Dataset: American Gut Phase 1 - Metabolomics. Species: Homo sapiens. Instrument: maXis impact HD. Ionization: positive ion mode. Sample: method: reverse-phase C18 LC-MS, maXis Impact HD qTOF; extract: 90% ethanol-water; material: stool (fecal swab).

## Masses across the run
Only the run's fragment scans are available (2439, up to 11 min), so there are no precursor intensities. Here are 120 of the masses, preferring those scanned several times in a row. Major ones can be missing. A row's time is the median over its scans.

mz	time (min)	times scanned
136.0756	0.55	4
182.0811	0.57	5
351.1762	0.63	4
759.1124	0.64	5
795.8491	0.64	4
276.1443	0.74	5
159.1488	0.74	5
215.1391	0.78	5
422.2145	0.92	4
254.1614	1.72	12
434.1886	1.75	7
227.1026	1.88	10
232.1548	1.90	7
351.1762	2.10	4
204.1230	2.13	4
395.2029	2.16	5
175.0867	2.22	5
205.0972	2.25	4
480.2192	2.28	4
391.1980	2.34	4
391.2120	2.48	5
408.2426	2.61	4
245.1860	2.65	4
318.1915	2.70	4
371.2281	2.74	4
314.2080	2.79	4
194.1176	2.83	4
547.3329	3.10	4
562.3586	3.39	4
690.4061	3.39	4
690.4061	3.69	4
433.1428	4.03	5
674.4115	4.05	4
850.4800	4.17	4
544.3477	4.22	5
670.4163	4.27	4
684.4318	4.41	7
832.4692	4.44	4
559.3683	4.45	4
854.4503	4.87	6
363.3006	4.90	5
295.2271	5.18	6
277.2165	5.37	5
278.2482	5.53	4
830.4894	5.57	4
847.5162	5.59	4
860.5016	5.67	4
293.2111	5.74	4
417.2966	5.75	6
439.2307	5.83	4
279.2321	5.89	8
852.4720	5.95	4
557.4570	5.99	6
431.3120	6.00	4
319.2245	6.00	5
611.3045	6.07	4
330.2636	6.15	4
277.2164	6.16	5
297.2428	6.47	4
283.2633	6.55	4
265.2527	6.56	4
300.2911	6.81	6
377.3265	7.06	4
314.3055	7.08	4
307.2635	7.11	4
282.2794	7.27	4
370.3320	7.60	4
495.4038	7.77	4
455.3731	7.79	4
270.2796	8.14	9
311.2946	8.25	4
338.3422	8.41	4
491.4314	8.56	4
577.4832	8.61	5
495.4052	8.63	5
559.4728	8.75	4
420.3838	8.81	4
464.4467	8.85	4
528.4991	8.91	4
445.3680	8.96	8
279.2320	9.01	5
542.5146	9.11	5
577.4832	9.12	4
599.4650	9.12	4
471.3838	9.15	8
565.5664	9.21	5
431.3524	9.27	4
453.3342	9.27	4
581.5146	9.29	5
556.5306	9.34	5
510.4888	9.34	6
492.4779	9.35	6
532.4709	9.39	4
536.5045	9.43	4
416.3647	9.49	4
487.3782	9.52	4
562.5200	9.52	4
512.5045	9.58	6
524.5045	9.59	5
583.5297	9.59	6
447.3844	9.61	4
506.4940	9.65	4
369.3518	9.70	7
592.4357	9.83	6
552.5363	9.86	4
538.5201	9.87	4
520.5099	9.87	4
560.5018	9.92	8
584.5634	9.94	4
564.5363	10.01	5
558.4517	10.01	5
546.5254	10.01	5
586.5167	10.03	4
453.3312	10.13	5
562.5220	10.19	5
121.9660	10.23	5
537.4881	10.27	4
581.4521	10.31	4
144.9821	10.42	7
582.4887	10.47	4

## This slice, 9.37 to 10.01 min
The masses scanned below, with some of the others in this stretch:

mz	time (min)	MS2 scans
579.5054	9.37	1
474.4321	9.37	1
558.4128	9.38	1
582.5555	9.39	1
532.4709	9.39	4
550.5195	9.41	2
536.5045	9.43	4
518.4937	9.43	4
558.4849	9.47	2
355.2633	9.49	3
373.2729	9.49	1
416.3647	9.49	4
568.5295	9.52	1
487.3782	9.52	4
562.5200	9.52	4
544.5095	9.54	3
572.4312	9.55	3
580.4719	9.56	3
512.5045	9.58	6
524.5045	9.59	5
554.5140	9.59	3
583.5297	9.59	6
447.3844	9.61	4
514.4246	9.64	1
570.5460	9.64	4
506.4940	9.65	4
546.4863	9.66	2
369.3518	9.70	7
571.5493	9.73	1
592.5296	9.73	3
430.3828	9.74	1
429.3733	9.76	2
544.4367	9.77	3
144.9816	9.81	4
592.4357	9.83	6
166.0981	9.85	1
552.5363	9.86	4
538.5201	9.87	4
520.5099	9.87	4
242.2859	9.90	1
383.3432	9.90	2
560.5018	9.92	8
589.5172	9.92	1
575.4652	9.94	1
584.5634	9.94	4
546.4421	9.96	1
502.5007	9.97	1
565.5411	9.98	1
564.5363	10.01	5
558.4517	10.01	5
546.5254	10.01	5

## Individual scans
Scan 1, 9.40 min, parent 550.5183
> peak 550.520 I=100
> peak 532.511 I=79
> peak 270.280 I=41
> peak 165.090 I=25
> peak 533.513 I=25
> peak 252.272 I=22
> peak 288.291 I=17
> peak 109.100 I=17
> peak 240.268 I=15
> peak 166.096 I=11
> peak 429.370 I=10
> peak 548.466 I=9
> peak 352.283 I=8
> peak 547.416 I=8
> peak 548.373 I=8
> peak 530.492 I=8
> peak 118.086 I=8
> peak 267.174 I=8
Best ion formula, uncertain: C35H68NO3+.

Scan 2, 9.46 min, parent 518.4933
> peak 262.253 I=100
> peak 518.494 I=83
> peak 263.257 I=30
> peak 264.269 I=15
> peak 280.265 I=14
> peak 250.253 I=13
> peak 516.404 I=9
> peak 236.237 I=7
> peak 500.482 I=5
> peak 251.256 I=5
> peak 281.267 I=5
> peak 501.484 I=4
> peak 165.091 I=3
Tentatively the lipid Cer 34:2;O2 (C34H65NO3, [M+H-H2O]+).
Fragment ions: m/z 236.237 C16H30N+; m/z 250.253 C17H32N+; m/z 262.253 C18H32N+; m/z 264.269 C18H34N+; m/z 500.482 C34H62NO+; m/z 518.494 C34H64NO2+ (precursor)

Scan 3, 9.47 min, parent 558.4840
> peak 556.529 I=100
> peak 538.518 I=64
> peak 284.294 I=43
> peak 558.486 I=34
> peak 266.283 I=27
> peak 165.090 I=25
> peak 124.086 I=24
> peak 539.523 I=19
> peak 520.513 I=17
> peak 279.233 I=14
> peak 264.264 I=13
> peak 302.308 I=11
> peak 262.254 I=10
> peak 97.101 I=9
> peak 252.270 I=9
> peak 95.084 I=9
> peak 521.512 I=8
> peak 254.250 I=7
Best ion formula, uncertain: C34H65NNaO3+. Another ion of the same compound would help confirm this.

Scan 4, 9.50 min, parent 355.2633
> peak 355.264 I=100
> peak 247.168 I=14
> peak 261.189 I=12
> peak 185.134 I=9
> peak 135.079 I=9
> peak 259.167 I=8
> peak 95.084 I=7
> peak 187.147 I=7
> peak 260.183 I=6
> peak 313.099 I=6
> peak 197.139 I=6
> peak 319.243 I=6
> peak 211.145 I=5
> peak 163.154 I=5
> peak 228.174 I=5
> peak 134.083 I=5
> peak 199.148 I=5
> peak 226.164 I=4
Best ion formula, uncertain: C24H35O2+.

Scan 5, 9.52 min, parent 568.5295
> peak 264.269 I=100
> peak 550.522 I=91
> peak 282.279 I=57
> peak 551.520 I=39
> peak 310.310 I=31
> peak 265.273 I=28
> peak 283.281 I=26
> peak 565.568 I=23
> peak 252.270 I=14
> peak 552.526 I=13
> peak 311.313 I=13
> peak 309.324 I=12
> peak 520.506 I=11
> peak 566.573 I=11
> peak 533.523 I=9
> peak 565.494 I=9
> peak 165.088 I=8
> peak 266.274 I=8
Composition C35H70NO4+; not identified further. This scan alone may not settle the call.

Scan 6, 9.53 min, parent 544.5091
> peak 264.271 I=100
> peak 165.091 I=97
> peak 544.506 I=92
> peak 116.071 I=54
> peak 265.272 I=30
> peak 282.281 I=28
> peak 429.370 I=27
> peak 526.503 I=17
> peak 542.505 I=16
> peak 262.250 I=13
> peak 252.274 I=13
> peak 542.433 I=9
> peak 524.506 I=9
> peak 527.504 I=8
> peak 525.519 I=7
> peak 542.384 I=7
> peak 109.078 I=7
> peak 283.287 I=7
Best ion formula, uncertain: C36H66NO2+. This scan alone may not settle the call.

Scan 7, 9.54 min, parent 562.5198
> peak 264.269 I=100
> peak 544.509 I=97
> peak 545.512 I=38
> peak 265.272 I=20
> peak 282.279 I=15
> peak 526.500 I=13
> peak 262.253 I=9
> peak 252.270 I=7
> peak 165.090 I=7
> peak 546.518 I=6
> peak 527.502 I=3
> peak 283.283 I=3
Level 3: Cer 18:1;O2/18:2 | C36H67NO3 | [M+H]+.
Fragment ions: m/z 165.090 C10H13O2+; m/z 262.253 C18H32N+; m/z 264.269 C18H34N+; m/z 282.279 C18H36NO+; m/z 544.509 C36H66NO2+

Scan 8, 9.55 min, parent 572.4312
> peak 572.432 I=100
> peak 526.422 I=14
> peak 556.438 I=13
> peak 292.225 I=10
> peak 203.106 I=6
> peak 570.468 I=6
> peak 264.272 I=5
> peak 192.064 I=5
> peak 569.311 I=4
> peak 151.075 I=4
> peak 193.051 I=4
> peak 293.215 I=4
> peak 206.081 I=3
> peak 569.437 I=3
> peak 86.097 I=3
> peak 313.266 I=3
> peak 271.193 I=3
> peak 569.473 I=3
Best ion formula, uncertain: C35H58NO5+.

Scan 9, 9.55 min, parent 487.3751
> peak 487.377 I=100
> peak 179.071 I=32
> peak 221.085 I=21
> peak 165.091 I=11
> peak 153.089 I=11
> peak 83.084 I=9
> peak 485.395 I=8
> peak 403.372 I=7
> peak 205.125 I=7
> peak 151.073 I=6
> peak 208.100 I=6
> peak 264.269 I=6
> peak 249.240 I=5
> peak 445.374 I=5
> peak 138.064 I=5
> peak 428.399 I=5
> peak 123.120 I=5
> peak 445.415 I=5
Low-mass fragments fit 165.091 C10H13O2+.

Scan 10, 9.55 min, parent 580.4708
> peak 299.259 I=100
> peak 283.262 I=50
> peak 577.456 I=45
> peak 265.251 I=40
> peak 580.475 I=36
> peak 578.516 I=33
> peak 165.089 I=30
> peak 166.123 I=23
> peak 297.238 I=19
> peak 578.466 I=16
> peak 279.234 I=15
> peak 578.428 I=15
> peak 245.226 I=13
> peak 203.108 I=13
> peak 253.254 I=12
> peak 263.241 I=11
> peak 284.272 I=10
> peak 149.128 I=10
Low-mass fragments fit 149.128 C6H17N2O2+.

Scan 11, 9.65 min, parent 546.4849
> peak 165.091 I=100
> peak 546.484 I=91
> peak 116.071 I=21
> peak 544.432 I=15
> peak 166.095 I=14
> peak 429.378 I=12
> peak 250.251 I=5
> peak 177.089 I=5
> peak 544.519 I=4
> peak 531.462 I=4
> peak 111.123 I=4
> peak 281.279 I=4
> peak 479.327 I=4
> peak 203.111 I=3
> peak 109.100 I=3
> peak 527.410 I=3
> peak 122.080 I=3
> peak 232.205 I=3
[M+Na]+ of Cer 33:1;O2, C33H65NO3. Another ion of the same compound would help confirm this.
Fragment ions: m/z 116.071 C5H10NO2+; m/z 165.091 C10H13O2+; m/z 177.089 C9H14NaO2+; m/z 250.251 C15H33NNa+; m/z 546.484 C33H65NNaO3+ (precursor)

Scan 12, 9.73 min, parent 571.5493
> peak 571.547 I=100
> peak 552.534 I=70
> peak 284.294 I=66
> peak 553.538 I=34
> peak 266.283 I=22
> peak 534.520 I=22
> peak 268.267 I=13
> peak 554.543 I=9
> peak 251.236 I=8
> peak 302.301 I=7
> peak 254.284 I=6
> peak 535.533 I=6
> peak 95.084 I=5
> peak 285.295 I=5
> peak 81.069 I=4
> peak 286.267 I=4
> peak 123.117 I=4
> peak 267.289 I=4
Tentatively the lipid Cer 35:0;O3 (C35H71NO4, [M+H]+). What was isolated is the M+1 isotope of that ion.

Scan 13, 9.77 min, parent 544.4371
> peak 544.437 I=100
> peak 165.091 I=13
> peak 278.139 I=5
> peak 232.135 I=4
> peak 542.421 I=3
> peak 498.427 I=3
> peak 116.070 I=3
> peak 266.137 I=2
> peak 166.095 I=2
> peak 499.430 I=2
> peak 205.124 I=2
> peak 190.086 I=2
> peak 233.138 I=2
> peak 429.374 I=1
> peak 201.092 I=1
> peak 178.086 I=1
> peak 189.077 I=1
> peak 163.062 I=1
Best ion formula, uncertain: C34H58NO4+. This scan alone may not settle the call.
Fragment ions: m/z 116.070 C5H10NO2+; m/z 165.091 C10H13O2+; m/z 178.086 C10H12NO2+; m/z 190.086 C11H12NO2+; m/z 278.139 C15H20NO4+; m/z 544.437 C34H58NO4+ (precursor)

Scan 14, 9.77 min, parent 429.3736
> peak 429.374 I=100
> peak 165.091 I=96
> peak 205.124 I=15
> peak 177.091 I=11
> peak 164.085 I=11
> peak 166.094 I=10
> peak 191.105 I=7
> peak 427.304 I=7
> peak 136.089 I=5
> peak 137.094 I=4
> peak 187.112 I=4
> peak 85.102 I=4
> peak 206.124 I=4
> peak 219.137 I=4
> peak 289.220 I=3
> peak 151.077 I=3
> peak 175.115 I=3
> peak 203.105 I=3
Composition C29H49O2+; not identified further. This scan alone may not settle the call.
Fragment ions: m/z 85.102 C6H13+; m/z 165.091 C10H13O2+; m/z 177.091 C11H13O2+; m/z 187.112 C13H15O+; m/z 191.105 C12H15O2+; m/z 219.137 C14H19O2+; m/z 429.374 C29H49O2+ (precursor)

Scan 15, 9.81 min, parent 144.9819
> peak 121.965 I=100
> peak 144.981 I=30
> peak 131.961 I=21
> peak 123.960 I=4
Reads as inorganic or metal-containing ion.

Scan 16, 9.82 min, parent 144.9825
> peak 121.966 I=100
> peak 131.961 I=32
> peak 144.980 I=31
Reads as inorganic or metal-containing ion.

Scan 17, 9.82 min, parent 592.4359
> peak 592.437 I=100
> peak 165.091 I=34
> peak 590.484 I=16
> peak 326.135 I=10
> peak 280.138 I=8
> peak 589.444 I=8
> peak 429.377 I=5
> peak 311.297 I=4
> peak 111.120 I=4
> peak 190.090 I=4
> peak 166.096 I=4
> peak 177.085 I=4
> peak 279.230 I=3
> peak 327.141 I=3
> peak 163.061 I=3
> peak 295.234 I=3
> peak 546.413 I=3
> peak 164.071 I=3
Low-mass fragments fit 165.091 C10H13O2+.

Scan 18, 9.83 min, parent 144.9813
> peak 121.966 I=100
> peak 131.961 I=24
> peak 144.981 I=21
Reads as inorganic or metal-containing ion.

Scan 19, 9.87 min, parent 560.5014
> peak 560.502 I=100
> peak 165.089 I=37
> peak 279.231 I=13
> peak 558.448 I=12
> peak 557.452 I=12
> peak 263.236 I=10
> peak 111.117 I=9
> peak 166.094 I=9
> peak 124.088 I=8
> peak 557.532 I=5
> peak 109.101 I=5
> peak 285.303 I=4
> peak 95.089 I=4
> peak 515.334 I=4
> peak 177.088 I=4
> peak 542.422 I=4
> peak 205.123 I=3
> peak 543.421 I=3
Best ion formula, uncertain: C36H66NO3+. This scan alone may not settle the call.

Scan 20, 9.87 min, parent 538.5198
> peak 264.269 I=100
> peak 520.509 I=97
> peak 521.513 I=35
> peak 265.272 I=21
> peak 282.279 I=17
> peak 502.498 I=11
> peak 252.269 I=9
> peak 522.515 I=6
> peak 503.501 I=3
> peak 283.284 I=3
Cer 18:1;O2/16:0, C34H67NO3, [M+H]+; ceramide by its class-specific fragments.
Fragment ions: m/z 252.269 C17H34N+; m/z 264.269 C18H34N+; m/z 282.279 C18H36NO+; m/z 502.498 C34H64NO+; m/z 520.509 C34H66NO2+

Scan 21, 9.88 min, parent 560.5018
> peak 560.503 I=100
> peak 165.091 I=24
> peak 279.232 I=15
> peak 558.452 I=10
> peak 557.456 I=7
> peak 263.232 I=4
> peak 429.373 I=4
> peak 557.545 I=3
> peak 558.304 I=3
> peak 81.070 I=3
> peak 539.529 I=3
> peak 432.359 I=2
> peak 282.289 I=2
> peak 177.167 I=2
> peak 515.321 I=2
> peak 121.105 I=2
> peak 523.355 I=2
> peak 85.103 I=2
Elutes with scan 20, and together they fit one molecule, C34H67NO3, as [M+H]+ there and [M+Na]+ here. From this scan alone: Composition C36H66NO3+; not identified further. This scan alone may not settle the call.
Fragment ions: m/z 81.070 C6H9+; m/z 165.091 C10H13O2+; m/z 279.232 C18H31O2+; m/z 429.373 C29H49O2+; m/z 432.359 C28H48O3+•; m/z 560.503 C36H66NO3+ (precursor)

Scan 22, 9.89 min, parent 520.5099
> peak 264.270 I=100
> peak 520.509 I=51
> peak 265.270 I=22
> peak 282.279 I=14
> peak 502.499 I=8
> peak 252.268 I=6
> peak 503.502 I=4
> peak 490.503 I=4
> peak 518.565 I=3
Comes out with scan 20, and together they fit one molecule, C34H67NO3, as [M+H]+ there and [M+H-H2O]+ here. The ion is then C34H66NO2+.

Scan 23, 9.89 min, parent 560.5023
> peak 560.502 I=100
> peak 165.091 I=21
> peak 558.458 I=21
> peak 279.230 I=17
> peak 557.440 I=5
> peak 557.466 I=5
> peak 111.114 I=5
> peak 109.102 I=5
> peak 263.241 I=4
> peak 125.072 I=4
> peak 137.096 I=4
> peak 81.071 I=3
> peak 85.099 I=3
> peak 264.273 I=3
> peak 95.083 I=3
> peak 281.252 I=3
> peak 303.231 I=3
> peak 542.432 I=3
Appears at about the same time as scan 20, and together they fit one molecule, C34H67NO3, as [M+H]+ there and [M+Na]+ here. Without that clue: Composition C36H66NO3+; not identified further. This scan alone may not settle the call.

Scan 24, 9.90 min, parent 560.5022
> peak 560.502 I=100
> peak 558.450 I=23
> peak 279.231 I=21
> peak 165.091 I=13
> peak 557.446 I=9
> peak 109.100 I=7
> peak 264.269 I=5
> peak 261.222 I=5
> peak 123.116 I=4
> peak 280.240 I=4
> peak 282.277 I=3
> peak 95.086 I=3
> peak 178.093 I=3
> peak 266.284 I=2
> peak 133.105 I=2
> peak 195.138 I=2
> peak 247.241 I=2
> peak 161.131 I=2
Elutes with scan 20, and the two masses fit one molecule, C34H67NO3, as [M+H]+ there and [M+Na]+ here. From this scan alone: Composition C36H66NO3+; not identified further. This scan alone may not settle the call.
Fragment ions: m/z 95.086 C7H11+; m/z 109.100 C8H13+; m/z 123.116 C9H15+; m/z 165.091 C10H13O2+; m/z 195.138 C12H19O2+; m/z 247.241 C18H31+; m/z 264.269 C18H34N+; m/z 266.284 C18H36N+; m/z 279.231 C18H31O2+; m/z 560.502 C36H66NO3+ (precursor)

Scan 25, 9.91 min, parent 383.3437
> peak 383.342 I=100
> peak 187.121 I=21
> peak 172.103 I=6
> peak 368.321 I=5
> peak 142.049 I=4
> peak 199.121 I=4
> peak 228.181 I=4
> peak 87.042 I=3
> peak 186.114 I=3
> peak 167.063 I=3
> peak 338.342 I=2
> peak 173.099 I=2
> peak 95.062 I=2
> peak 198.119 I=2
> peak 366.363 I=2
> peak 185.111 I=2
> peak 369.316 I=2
Best ion formula, uncertain: C26H43N2+. This scan alone may not settle the call.

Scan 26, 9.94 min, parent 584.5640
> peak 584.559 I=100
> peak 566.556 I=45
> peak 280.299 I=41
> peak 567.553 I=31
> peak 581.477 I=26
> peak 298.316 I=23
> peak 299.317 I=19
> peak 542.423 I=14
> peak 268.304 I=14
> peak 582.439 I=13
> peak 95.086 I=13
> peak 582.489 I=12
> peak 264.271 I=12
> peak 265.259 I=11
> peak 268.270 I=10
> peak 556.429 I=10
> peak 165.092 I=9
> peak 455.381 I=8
Composition C36H74NO4+; not identified further. This scan alone may not settle the call.

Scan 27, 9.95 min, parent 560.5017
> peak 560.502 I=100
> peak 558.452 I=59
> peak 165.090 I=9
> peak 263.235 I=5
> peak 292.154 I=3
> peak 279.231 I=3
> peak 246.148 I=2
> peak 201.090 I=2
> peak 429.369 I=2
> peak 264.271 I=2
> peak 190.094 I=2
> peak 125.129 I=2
Elutes with scan 20, and together they fit one molecule, C34H67NO3, as [M+H]+ there and [M+Na]+ here. From this scan alone: Best ion formula, uncertain: C36H66NO3+. This scan alone may not settle the call.

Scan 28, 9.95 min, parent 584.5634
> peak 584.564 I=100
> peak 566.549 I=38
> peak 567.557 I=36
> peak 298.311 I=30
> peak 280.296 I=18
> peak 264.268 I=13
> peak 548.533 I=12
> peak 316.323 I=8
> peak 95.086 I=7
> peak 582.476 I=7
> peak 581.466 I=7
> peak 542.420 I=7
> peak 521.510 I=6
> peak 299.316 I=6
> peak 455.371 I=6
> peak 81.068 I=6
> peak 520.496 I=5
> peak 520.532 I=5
Candidate ion formulas, none certain: C36H74NO4+, score 0.74. If right, neutral C36H73NO4, [M+H]+. Under C36H74NO4+: assigned product ions: 566.549 C36H72NO3+, 298.311 C19H40NO+, 264.268 C18H34N+, 95.086 C7H11+.

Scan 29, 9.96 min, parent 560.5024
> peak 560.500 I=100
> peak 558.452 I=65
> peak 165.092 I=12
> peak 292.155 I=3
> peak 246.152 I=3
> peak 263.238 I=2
Appears at about the same time as scan 20, and together they fit one molecule, C34H67NO3, as [M+H]+ there and [M+Na]+ here. Without that clue: Best ion formula, uncertain: C36H66NO3+. This scan alone may not settle the call.

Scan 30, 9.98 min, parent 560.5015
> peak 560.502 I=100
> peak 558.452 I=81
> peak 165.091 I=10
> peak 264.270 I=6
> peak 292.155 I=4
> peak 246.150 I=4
Comes out with scan 20, and together they fit one molecule, C34H67NO3, as [M+H]+ there and [M+Na]+ here. Without that clue: Best ion formula, uncertain: C36H66NO3+. This scan alone may not settle the call.

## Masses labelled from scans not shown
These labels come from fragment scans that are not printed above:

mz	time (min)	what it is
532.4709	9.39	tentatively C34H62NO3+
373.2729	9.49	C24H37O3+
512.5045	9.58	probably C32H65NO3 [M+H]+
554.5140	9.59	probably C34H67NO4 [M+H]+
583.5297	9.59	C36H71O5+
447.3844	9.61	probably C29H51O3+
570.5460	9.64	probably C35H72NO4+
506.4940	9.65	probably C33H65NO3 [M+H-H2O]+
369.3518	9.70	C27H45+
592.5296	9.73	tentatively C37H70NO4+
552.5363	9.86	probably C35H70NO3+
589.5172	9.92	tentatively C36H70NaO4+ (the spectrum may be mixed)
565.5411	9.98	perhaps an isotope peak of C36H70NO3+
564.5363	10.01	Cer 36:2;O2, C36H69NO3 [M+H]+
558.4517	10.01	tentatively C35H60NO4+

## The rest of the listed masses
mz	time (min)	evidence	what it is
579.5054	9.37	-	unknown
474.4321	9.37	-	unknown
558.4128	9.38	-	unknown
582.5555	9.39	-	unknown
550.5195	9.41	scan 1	tentatively C35H68NO3+
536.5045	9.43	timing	probably [M+H]+ of the molecule that gives 518.4937 (tentatively Cer 34:2;O2)
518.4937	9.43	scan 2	tentatively Cer 34:2;O2, C34H65NO3 [M+H-H2O]+
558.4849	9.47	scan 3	tentatively C34H65NNaO3+
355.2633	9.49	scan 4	tentatively C24H35O2+
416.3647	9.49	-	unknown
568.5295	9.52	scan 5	probably C35H70NO4+
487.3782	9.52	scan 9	unknown
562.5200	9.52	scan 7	Cer 18:1;O2/18:2, C36H67NO3 [M+H]+
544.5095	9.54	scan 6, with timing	probably [M+H-H2O]+ of the molecule that gives 562.5200 (Cer 18:1;O2/18:2)
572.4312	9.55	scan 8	tentatively C35H58NO5+
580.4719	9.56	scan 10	unknown
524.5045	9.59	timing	probably [M+H]+ of the molecule that gives 546.4863 (likely Cer 33:1;O2)
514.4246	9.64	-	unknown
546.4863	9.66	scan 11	likely Cer 33:1;O2, C33H65NO3 [M+Na]+
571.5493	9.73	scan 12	perhaps an isotope peak of C35H72NO4+
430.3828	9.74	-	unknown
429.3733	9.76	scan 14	probably C29H49O2+
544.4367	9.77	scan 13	tentatively C34H58NO4+
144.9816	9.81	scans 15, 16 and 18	probably an inorganic or metal-containing ion
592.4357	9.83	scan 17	unknown
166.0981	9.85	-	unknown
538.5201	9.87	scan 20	Cer 18:1;O2/16:0, C34H67NO3 [M+H]+
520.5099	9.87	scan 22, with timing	probably [M+H-H2O]+ of the molecule that gives 538.5201 (Cer 18:1;O2/16:0)
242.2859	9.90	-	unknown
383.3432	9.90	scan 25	tentatively C26H43N2+
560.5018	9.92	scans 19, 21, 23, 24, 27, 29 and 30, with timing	tentatively C36H66NO3+, though it may just be [M+Na]+ of the molecule that gives 538.5201 (Cer 18:1;O2/16:0)
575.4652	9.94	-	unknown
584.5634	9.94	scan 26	probably C36H74NO4+
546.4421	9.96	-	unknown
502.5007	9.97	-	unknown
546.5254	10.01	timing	probably [M+H-H2O]+ of the molecule that gives 564.5363 (Cer 36:2;O2)

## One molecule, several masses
- At 9.43 min, 2 masses probably come from one molecule, tentatively Cer 34:2;O2 (C34H65NO3): 518.4937 [M+H-H2O]+ and 536.5045 [M+H]+.
- At 9.52 min, 2 masses probably come from one molecule, Cer 18:1;O2/18:2 (C36H67NO3): 562.5200 [M+H]+ and 544.5095 [M+H-H2O]+.
- At 9.66 min, 2 masses probably come from one molecule, likely Cer 33:1;O2 (C33H65NO3): 546.4863 [M+Na]+ and 524.5045 [M+H]+.
- At 9.87 min, 2 masses probably come from one molecule, Cer 18:1;O2/16:0 (C34H67NO3): 538.5201 [M+H]+ and 520.5099 [M+H-H2O]+.
- At 10.01 min, 2 masses probably come from one molecule, Cer 36:2;O2 (C36H69NO3): 564.5363 [M+H]+ and 546.5254 [M+H-H2O]+.